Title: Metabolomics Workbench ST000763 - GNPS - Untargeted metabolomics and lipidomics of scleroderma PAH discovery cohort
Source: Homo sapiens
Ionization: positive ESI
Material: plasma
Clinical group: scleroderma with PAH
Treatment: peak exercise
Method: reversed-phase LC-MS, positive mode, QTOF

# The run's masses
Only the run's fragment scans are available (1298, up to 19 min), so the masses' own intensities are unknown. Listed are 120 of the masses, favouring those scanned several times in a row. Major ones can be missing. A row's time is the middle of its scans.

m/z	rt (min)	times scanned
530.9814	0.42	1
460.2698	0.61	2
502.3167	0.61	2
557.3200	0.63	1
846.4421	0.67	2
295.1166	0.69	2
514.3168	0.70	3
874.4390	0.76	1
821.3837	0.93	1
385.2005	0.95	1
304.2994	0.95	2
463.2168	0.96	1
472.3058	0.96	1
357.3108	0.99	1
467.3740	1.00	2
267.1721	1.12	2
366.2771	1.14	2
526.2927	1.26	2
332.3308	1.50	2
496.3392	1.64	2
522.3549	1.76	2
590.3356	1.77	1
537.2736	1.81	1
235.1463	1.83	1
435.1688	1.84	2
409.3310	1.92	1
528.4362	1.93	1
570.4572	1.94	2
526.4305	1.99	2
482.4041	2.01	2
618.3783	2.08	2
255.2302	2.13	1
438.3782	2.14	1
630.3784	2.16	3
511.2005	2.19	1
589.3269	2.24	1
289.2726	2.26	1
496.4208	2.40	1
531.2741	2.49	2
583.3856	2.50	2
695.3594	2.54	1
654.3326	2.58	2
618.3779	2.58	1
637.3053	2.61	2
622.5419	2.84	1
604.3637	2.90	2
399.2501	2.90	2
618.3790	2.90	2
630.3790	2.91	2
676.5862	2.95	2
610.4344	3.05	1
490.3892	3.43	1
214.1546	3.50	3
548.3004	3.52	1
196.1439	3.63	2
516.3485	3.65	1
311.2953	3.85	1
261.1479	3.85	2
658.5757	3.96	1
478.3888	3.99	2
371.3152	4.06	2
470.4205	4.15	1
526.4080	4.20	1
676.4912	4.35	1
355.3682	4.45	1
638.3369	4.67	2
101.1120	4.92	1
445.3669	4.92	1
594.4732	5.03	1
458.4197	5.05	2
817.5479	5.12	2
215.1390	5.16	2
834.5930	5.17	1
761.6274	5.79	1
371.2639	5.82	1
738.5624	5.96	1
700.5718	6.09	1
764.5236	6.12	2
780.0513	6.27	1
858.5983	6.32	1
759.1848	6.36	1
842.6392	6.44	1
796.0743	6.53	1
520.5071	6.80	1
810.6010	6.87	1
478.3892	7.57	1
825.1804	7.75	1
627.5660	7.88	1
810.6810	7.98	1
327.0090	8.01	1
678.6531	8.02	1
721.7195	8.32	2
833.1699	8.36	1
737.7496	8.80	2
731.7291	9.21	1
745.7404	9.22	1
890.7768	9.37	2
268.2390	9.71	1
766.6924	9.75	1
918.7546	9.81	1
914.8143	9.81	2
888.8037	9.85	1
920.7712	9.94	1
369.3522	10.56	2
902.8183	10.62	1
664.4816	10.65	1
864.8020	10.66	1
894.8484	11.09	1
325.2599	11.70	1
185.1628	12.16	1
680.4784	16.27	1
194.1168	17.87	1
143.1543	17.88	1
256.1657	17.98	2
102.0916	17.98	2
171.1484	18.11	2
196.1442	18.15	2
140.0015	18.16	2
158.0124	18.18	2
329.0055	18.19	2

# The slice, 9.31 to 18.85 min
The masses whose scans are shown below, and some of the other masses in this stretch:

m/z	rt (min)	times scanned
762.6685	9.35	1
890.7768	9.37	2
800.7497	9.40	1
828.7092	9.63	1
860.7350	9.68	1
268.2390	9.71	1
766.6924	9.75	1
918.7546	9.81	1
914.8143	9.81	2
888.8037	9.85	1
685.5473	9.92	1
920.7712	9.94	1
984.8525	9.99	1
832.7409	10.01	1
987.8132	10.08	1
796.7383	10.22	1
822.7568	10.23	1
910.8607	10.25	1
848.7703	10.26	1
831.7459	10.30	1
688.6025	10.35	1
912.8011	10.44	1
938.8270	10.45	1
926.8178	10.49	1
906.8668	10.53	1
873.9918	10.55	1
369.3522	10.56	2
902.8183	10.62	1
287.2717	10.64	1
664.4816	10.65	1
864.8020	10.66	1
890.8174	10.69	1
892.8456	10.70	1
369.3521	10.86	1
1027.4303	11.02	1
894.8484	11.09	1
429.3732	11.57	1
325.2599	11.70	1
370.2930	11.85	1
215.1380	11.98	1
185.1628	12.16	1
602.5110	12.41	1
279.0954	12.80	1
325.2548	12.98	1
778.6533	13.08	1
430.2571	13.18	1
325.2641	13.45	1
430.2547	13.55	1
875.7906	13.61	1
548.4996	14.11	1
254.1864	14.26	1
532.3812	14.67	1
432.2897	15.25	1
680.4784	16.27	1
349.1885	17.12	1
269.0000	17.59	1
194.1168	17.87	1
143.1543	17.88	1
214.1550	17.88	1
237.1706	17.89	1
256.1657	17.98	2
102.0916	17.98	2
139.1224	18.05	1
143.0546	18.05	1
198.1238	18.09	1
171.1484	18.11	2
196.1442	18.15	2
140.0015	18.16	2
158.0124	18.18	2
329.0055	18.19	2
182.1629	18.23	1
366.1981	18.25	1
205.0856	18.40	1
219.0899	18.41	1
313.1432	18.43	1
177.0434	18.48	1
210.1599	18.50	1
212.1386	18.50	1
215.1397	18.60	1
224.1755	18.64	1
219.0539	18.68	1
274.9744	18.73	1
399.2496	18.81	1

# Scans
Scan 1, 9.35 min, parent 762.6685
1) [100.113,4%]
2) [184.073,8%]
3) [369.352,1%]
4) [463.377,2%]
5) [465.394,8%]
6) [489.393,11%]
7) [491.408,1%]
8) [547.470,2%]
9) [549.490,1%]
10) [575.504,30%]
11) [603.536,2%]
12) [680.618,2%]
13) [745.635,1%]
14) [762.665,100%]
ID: Ion formula probably C47H88NO6+.
Annotated peaks:
369.352 = C27H45+
463.377 = C29H51O4+
465.394 = C29H53O4+
489.393 = C31H53O4+
491.408 = C31H55O4+
547.470 = C35H63O4+
549.490 = C35H65O4+
575.504 = C37H67O4+
603.536 = C39H71O4+
680.618 = C42H82NO5+ (C5H6O lost)
745.635 = C47H85O6+ (NH3 lost)
762.665 = C47H88NO6+ (precursor)

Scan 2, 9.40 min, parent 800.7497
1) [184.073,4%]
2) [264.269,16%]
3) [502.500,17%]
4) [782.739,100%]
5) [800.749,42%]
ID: C52H98NO4+; most likely C52H97NO4 as [M+H]+. No structure assigned.
Candidates for C52H97NO4 [M+H]+, with the chance of each:
CCCCCC=CCC=CCCCCCCCC(=O)OCC(NC(=O)CCCCCCCCCCCCCCC)C(O)C=CCCCCCCCCCCCCC (in silico), p=0.18
other, p=0.82
Annotated peaks:
264.269 = C18H34N+
502.500 = C34H64NO+
782.739 = C52H96NO3+ (H2O lost)
800.749 = C52H98NO4+ (precursor)

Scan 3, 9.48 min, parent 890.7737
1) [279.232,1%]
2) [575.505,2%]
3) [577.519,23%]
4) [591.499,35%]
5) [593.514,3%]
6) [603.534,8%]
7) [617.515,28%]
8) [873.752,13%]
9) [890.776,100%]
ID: Ion formula probably C55H104NO7+.
Annotated peaks:
575.505 = C37H67O4+
577.519 = C37H69O4+
591.499 = C37H67O5+
593.514 = C37H69O5+
603.534 = C39H71O4+
617.515 = C39H69O5+
873.752 = C55H101O7+ (NH3 lost)
890.776 = C55H104NO7+ (precursor)

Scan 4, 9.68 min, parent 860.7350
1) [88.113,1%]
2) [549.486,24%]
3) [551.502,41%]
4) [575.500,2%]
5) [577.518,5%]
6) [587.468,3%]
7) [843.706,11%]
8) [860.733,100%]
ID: C53H98NO7+; most likely C53H94O7 as [M+NH4]+. No structure assigned.
Annotated peaks:
549.486 = C35H65O4+
551.502 = C35H67O4+
577.518 = C37H69O4+
587.468 = C37H63O5+
843.706 = C53H95O7+ (NH3 lost)
860.733 = C53H98NO7+ (precursor)

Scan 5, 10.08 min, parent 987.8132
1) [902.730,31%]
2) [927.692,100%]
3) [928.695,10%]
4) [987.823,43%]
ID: The ion is C63H107N2O6+. This ion alone may not settle the call.

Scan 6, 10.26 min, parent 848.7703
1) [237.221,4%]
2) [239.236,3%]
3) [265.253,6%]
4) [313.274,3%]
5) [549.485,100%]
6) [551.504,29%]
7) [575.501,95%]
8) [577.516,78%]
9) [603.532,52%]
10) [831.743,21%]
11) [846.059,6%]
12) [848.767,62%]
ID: Lipid: TG 50:2 (C53H98O6, [M+NH4]+). Only the total of carbons and double bonds is known.
Annotated peaks:
265.253 = C18H33O+
549.485 = C35H65O4+
551.504 = C35H67O4+
575.501 = C37H67O4+
577.516 = C37H69O4+
603.532 = C39H71O4+
831.743 = C53H99O6+ (NH3 lost)
848.767 = C53H102NO6+ (precursor)

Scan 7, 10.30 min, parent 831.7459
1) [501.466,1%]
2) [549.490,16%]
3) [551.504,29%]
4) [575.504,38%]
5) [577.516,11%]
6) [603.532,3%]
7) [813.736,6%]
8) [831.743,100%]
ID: Comes out with scan 6, and the two masses fit one molecule, C53H98O6, as [M+NH4]+ there and [M+H]+ here. So this ion is probably C53H99O6+.
Annotated peaks:
549.490 = C35H65O4+
551.504 = C35H67O4+
575.504 = C37H67O4+
577.516 = C37H69O4+
603.532 = C39H71O4+
813.736 = C53H97O5+ (H2O lost)
831.743 = C53H99O6+ (precursor)

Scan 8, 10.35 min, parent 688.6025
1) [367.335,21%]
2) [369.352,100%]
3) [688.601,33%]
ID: Fragments are those of a cholesteryl ester. Mass fits CE 20:5, C47H74O2, as [M+NH4]+.
Annotated peaks:
367.335 = C27H43+
369.352 = C27H45+
688.601 = C47H78NO2+ (precursor)

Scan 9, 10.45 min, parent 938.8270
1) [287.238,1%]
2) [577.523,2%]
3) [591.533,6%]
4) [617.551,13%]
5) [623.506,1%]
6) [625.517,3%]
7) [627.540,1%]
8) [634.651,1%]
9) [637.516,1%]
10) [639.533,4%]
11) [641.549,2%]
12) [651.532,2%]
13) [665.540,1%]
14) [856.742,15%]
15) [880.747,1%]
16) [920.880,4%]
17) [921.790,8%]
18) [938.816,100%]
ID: The ion is C60H108NO6+.
Annotated peaks:
287.238 = C20H31O+
591.533 = C38H71O4+
617.551 = C40H73O4+
623.506 = C41H67O4+
625.517 = C41H69O4+
627.540 = C41H71O4+
634.651 = C42H84NO2+
637.516 = C42H69O4+
639.533 = C42H71O4+
641.549 = C42H73O4+
651.532 = C43H71O4+
856.742 = C54H98NO6+ (C6H10 lost)
921.790 = C60H105O6+ (NH3 lost)
938.816 = C60H108NO6+ (precursor)

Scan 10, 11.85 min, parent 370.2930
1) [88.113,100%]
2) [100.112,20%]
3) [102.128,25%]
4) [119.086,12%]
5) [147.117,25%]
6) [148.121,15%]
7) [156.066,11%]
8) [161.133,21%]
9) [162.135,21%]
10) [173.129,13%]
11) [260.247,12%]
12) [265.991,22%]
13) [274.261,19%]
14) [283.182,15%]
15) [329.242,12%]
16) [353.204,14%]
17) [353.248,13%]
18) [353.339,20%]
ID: Low-mass fragments fit 161.133 C12H17+, 147.117 C11H15+, 119.086 C9H11+, 102.128 C6H16N+, 100.112 C6H14N+.

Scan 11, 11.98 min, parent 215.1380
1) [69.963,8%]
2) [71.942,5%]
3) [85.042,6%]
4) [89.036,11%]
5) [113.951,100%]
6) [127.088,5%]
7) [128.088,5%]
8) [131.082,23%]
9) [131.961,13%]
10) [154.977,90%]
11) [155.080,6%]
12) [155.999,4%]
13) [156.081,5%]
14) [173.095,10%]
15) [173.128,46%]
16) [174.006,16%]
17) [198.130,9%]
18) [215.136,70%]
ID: Precursor loses C2H2O to 173.128.

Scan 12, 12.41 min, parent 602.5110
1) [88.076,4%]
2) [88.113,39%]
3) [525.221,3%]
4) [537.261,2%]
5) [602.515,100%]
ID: Low-mass fragments fit 88.113 C5H14N+, 88.076 C4H10NO+. Candidate ion formulas, none certain: C38H68NO4+, score 0.18.

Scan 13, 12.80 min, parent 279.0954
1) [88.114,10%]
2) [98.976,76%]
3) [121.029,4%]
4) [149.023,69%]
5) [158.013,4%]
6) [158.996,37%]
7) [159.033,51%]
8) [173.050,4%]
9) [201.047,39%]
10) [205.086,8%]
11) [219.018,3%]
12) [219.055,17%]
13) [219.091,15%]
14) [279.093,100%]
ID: The ion is C18H16OP+. Some main peaks are unassigned, so the spectrum may be mixed.

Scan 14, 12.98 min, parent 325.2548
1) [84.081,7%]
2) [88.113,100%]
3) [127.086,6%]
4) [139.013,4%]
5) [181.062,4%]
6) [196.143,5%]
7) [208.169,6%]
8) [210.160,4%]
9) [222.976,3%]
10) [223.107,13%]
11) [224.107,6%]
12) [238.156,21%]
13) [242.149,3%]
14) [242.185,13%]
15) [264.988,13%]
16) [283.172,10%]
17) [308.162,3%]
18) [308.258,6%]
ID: Low-mass fragments fit 88.113 C5H14N+, 84.081 C5H10N+.

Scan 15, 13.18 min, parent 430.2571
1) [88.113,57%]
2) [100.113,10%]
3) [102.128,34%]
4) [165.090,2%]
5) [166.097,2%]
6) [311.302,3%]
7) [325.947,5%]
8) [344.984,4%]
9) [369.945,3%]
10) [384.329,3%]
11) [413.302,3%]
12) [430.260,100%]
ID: Low-mass fragments fit 102.128 C6H16N+, 100.113 C6H14N+, 88.113 C5H14N+.

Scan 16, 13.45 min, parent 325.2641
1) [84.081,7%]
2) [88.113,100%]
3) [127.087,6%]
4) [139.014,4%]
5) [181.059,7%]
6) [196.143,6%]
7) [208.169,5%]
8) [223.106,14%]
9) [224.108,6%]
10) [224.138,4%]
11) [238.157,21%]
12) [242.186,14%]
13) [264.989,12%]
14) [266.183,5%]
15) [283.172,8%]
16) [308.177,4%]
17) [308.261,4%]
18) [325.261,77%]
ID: Low-mass fragments fit 88.113 C5H14N+, 84.081 C5H10N+.

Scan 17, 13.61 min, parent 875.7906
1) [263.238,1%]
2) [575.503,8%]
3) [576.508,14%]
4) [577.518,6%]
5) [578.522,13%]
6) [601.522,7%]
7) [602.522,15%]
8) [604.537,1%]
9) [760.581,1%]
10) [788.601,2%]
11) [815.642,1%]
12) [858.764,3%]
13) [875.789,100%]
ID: Ion formula probably C55H104NO6+. What was isolated is the M+1 isotope of that ion.

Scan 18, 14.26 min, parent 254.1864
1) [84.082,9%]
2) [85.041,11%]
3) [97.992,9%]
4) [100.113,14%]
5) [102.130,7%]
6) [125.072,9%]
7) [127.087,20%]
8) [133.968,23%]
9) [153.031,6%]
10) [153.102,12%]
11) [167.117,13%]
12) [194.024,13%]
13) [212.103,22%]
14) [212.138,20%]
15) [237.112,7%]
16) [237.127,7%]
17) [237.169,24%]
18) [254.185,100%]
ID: Low-mass fragments fit 125.072 C6H9N2O+, 100.113 C6H14N+, 85.041 C3H5N2O+, 84.082 C5H10N+. Possible markers: 84.082 (lysine or pipecolate immonium).

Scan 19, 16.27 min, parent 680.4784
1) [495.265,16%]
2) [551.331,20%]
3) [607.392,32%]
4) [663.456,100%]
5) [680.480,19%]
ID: Likely Tris(2,4-di-tert-butylphenyl)phosphate, CC(C)(C)c1ccc(OP(=O)(Oc2ccc(C(C)(C)C)cc2C(C)(C)C)Oc2ccc(C(C)(C)C)cc2C(C)(C)C)c(C(C)(C)C)c1 (C42H63O4P, [M+NH4]+).
Candidates for C42H63O4P [M+NH4]+, with the chance of each:
Tris(2,4-di-tert-butylphenyl)phosphate, CC(C)(C)c1ccc(OP(=O)(Oc2ccc(C(C)(C)C)cc2C(C)(C)C)Oc2ccc(C(C)(C)C)cc2C(C)(C)C)c(C(C)(C)C)c1, p=0.73
tris(3,5-ditert-butylphenyl) phosphate, CC(C)(C)c1cc(OP(=O)(Oc2cc(C(C)(C)C)cc(C(C)(C)C)c2)Oc2cc(C(C)(C)C)cc(C(C)(C)C)c2)cc(C(C)(C)C)c1, p=0.04
other, p=0.23
Annotated peaks:
495.265 = C30H40O4P+
551.331 = C34H48O4P+
607.392 = C38H56O4P+ (C4H11N lost)
663.456 = C42H64O4P+ (NH3 lost)
680.480 = C42H67NO4P+ (precursor)

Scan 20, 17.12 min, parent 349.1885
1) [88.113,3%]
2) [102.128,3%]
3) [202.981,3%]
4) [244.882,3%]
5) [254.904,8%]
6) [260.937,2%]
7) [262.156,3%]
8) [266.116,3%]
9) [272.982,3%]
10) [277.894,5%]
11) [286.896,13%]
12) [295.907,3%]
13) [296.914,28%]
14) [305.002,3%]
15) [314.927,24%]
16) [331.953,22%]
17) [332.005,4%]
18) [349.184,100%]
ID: Low-mass fragments fit 102.128 C6H16N+, 88.113 C5H14N+.

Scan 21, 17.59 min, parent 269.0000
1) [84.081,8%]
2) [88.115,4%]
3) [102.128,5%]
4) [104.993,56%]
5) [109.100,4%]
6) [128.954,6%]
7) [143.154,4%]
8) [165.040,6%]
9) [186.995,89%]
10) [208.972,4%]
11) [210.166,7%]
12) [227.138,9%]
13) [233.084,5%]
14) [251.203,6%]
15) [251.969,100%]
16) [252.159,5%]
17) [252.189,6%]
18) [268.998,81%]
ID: Unknown.

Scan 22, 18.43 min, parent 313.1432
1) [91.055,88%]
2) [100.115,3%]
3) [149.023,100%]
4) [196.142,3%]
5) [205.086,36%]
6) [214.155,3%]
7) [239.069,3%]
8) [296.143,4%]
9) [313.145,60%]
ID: Likely Benzyl butyl phthalate, CCCCOC(=O)c1ccccc1C(=O)OCc1ccccc1 or a close isomer (C19H20O4, [M+H]+). Likely class: Benzene and substituted derivatives.
Candidates for C19H20O4 [M+H]+, with the chance of each:
Benzyl butyl phthalate, CCCCOC(=O)c1ccccc1C(=O)OCc1ccccc1, p=0.44
other, p=0.56
Annotated peaks:
91.055 = C7H7+
149.023 = C8H5O3+
205.086 = C12H13O3+
313.145 = C19H21O4+ (precursor)

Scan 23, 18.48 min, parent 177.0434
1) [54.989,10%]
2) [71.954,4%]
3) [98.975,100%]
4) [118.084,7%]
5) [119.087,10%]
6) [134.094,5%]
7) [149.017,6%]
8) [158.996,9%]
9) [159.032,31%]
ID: Reads as metal adduct ion.

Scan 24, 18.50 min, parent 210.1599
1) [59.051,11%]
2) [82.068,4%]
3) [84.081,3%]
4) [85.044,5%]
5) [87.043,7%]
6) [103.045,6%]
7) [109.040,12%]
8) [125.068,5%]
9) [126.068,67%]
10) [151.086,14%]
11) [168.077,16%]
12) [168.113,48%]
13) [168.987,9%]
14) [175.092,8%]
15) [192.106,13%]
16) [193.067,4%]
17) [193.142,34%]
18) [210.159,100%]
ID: Ion formula probably C11H20N3O+. A better scan would help confirm this.

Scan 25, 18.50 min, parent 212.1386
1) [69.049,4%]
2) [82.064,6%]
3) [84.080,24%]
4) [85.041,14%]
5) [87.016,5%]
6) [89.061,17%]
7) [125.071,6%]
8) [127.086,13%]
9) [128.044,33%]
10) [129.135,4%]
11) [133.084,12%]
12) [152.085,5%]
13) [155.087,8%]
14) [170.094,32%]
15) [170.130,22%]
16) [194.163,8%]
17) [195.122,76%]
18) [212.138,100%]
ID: Low-mass fragments fit 85.041 C3H5N2O+, 84.080 C5H10N+. Possible markers: 84.080 (lysine or pipecolate immonium).

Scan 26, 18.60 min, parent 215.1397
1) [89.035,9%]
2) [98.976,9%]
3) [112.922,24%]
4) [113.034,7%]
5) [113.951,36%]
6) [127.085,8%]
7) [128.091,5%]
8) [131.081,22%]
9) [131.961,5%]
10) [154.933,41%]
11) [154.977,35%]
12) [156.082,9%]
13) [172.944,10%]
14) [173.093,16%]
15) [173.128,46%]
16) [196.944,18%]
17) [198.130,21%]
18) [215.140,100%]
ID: Ion formula probably C10H19N2O3+. The call may need more than this one scan.

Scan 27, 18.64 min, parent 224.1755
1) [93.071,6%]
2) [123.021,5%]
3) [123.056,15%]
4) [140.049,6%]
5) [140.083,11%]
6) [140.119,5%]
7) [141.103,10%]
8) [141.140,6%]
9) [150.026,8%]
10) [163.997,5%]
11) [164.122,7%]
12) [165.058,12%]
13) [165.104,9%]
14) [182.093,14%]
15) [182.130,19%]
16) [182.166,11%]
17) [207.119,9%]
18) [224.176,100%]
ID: Precursor loses C3H6 to 182.130. Low-mass fragments fit 141.140 C8H17N2+, 141.103 C7H13N2O+, 93.071 C7H9+.

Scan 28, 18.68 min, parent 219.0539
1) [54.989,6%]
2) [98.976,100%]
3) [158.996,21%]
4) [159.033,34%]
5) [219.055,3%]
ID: Reads as metal adduct ion.

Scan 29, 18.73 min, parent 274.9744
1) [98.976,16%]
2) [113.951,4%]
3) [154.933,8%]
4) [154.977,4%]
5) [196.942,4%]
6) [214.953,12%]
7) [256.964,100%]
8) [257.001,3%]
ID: Reads as inorganic or metal-containing ion.

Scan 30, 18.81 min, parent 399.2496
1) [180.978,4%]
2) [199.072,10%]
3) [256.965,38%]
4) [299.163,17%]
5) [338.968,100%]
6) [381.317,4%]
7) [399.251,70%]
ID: Ion formula probably C18H40O7P+. Some main peaks are unassigned, so the spectrum may be mixed.

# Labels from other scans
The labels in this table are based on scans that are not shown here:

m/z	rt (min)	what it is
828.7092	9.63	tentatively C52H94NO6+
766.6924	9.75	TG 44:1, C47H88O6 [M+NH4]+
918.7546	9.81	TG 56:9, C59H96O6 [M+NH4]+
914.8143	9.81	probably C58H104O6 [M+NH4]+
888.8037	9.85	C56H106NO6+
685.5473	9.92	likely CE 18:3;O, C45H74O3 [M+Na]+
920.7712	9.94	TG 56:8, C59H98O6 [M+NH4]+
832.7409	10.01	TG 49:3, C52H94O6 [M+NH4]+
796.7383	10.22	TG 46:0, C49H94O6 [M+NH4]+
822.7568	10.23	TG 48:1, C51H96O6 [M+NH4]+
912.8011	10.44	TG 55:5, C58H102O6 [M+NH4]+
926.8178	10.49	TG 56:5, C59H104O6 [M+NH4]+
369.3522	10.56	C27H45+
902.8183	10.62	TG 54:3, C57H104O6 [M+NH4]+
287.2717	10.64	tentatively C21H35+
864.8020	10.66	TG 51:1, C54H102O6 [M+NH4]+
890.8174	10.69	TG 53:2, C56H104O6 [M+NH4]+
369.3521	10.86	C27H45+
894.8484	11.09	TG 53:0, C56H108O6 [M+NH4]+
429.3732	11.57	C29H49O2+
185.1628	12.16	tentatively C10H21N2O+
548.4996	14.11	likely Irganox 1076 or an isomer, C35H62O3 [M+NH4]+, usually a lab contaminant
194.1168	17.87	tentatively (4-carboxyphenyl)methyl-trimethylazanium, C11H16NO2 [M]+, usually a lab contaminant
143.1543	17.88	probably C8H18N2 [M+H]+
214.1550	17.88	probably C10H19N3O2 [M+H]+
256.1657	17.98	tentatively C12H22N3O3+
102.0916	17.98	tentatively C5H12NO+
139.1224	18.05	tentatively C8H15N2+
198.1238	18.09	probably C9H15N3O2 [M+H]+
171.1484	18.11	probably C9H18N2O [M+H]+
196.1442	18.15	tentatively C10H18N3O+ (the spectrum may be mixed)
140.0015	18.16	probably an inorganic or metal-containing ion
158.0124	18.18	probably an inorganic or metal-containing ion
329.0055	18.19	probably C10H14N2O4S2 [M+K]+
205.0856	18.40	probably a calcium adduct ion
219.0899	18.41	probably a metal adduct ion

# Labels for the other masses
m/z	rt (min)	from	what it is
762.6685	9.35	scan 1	tentatively C47H88NO6+
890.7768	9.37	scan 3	tentatively C55H104NO7+
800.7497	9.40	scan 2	probably C52H97NO4 [M+H]+
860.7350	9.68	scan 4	probably C53H94O7 [M+NH4]+
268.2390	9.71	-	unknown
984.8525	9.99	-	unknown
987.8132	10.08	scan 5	probably C63H107N2O6+
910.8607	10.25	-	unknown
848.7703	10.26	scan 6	TG 50:2, C53H98O6 [M+NH4]+
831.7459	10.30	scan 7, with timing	probably [M+H]+ of the molecule that gives 848.7703 (TG 50:2)
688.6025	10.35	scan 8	CE 20:5, C47H74O2 [M+NH4]+
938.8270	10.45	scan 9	C60H108NO6+
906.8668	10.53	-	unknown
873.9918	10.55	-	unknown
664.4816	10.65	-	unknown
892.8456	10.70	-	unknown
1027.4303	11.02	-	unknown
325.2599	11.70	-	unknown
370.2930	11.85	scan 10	unknown
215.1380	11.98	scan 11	unknown
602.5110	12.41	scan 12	unknown
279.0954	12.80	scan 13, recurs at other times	probably C18H16OP+ (the spectrum may be mixed) (perhaps background, or a peak's tail)
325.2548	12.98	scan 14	unknown
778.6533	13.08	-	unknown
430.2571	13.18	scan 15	unknown
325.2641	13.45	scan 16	unknown
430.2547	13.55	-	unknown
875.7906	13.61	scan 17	perhaps an isotope peak of C55H104NO6+
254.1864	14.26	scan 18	unknown
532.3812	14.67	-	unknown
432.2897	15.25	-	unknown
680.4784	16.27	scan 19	likely Tris(2,4-di-tert-butylphenyl)phosphate, C42H63O4P [M+NH4]+, usually a lab contaminant
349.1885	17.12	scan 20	unknown
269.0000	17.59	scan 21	unknown
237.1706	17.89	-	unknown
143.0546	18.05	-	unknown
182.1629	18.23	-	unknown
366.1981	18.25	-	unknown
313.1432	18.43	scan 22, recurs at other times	likely Benzyl butyl phthalate or an isomer, C19H20O4 [M+H]+, usually a lab contaminant (perhaps background, or a peak's tail)
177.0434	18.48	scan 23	probably a metal adduct ion
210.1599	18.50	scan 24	tentatively C11H20N3O+
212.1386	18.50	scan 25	unknown
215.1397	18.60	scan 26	tentatively C10H19N2O3+
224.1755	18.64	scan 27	unknown
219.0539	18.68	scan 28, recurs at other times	probably a metal adduct ion (perhaps background, or a peak's tail)
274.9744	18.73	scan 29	probably an inorganic or metal-containing ion
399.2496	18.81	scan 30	tentatively C18H40O7P+ (the spectrum may be mixed)

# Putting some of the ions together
- At 10.26 min, 2 masses probably come from one molecule, TG 50:2 (C53H98O6): 848.7703 [M+NH4]+ and 831.7459 [M+H]+.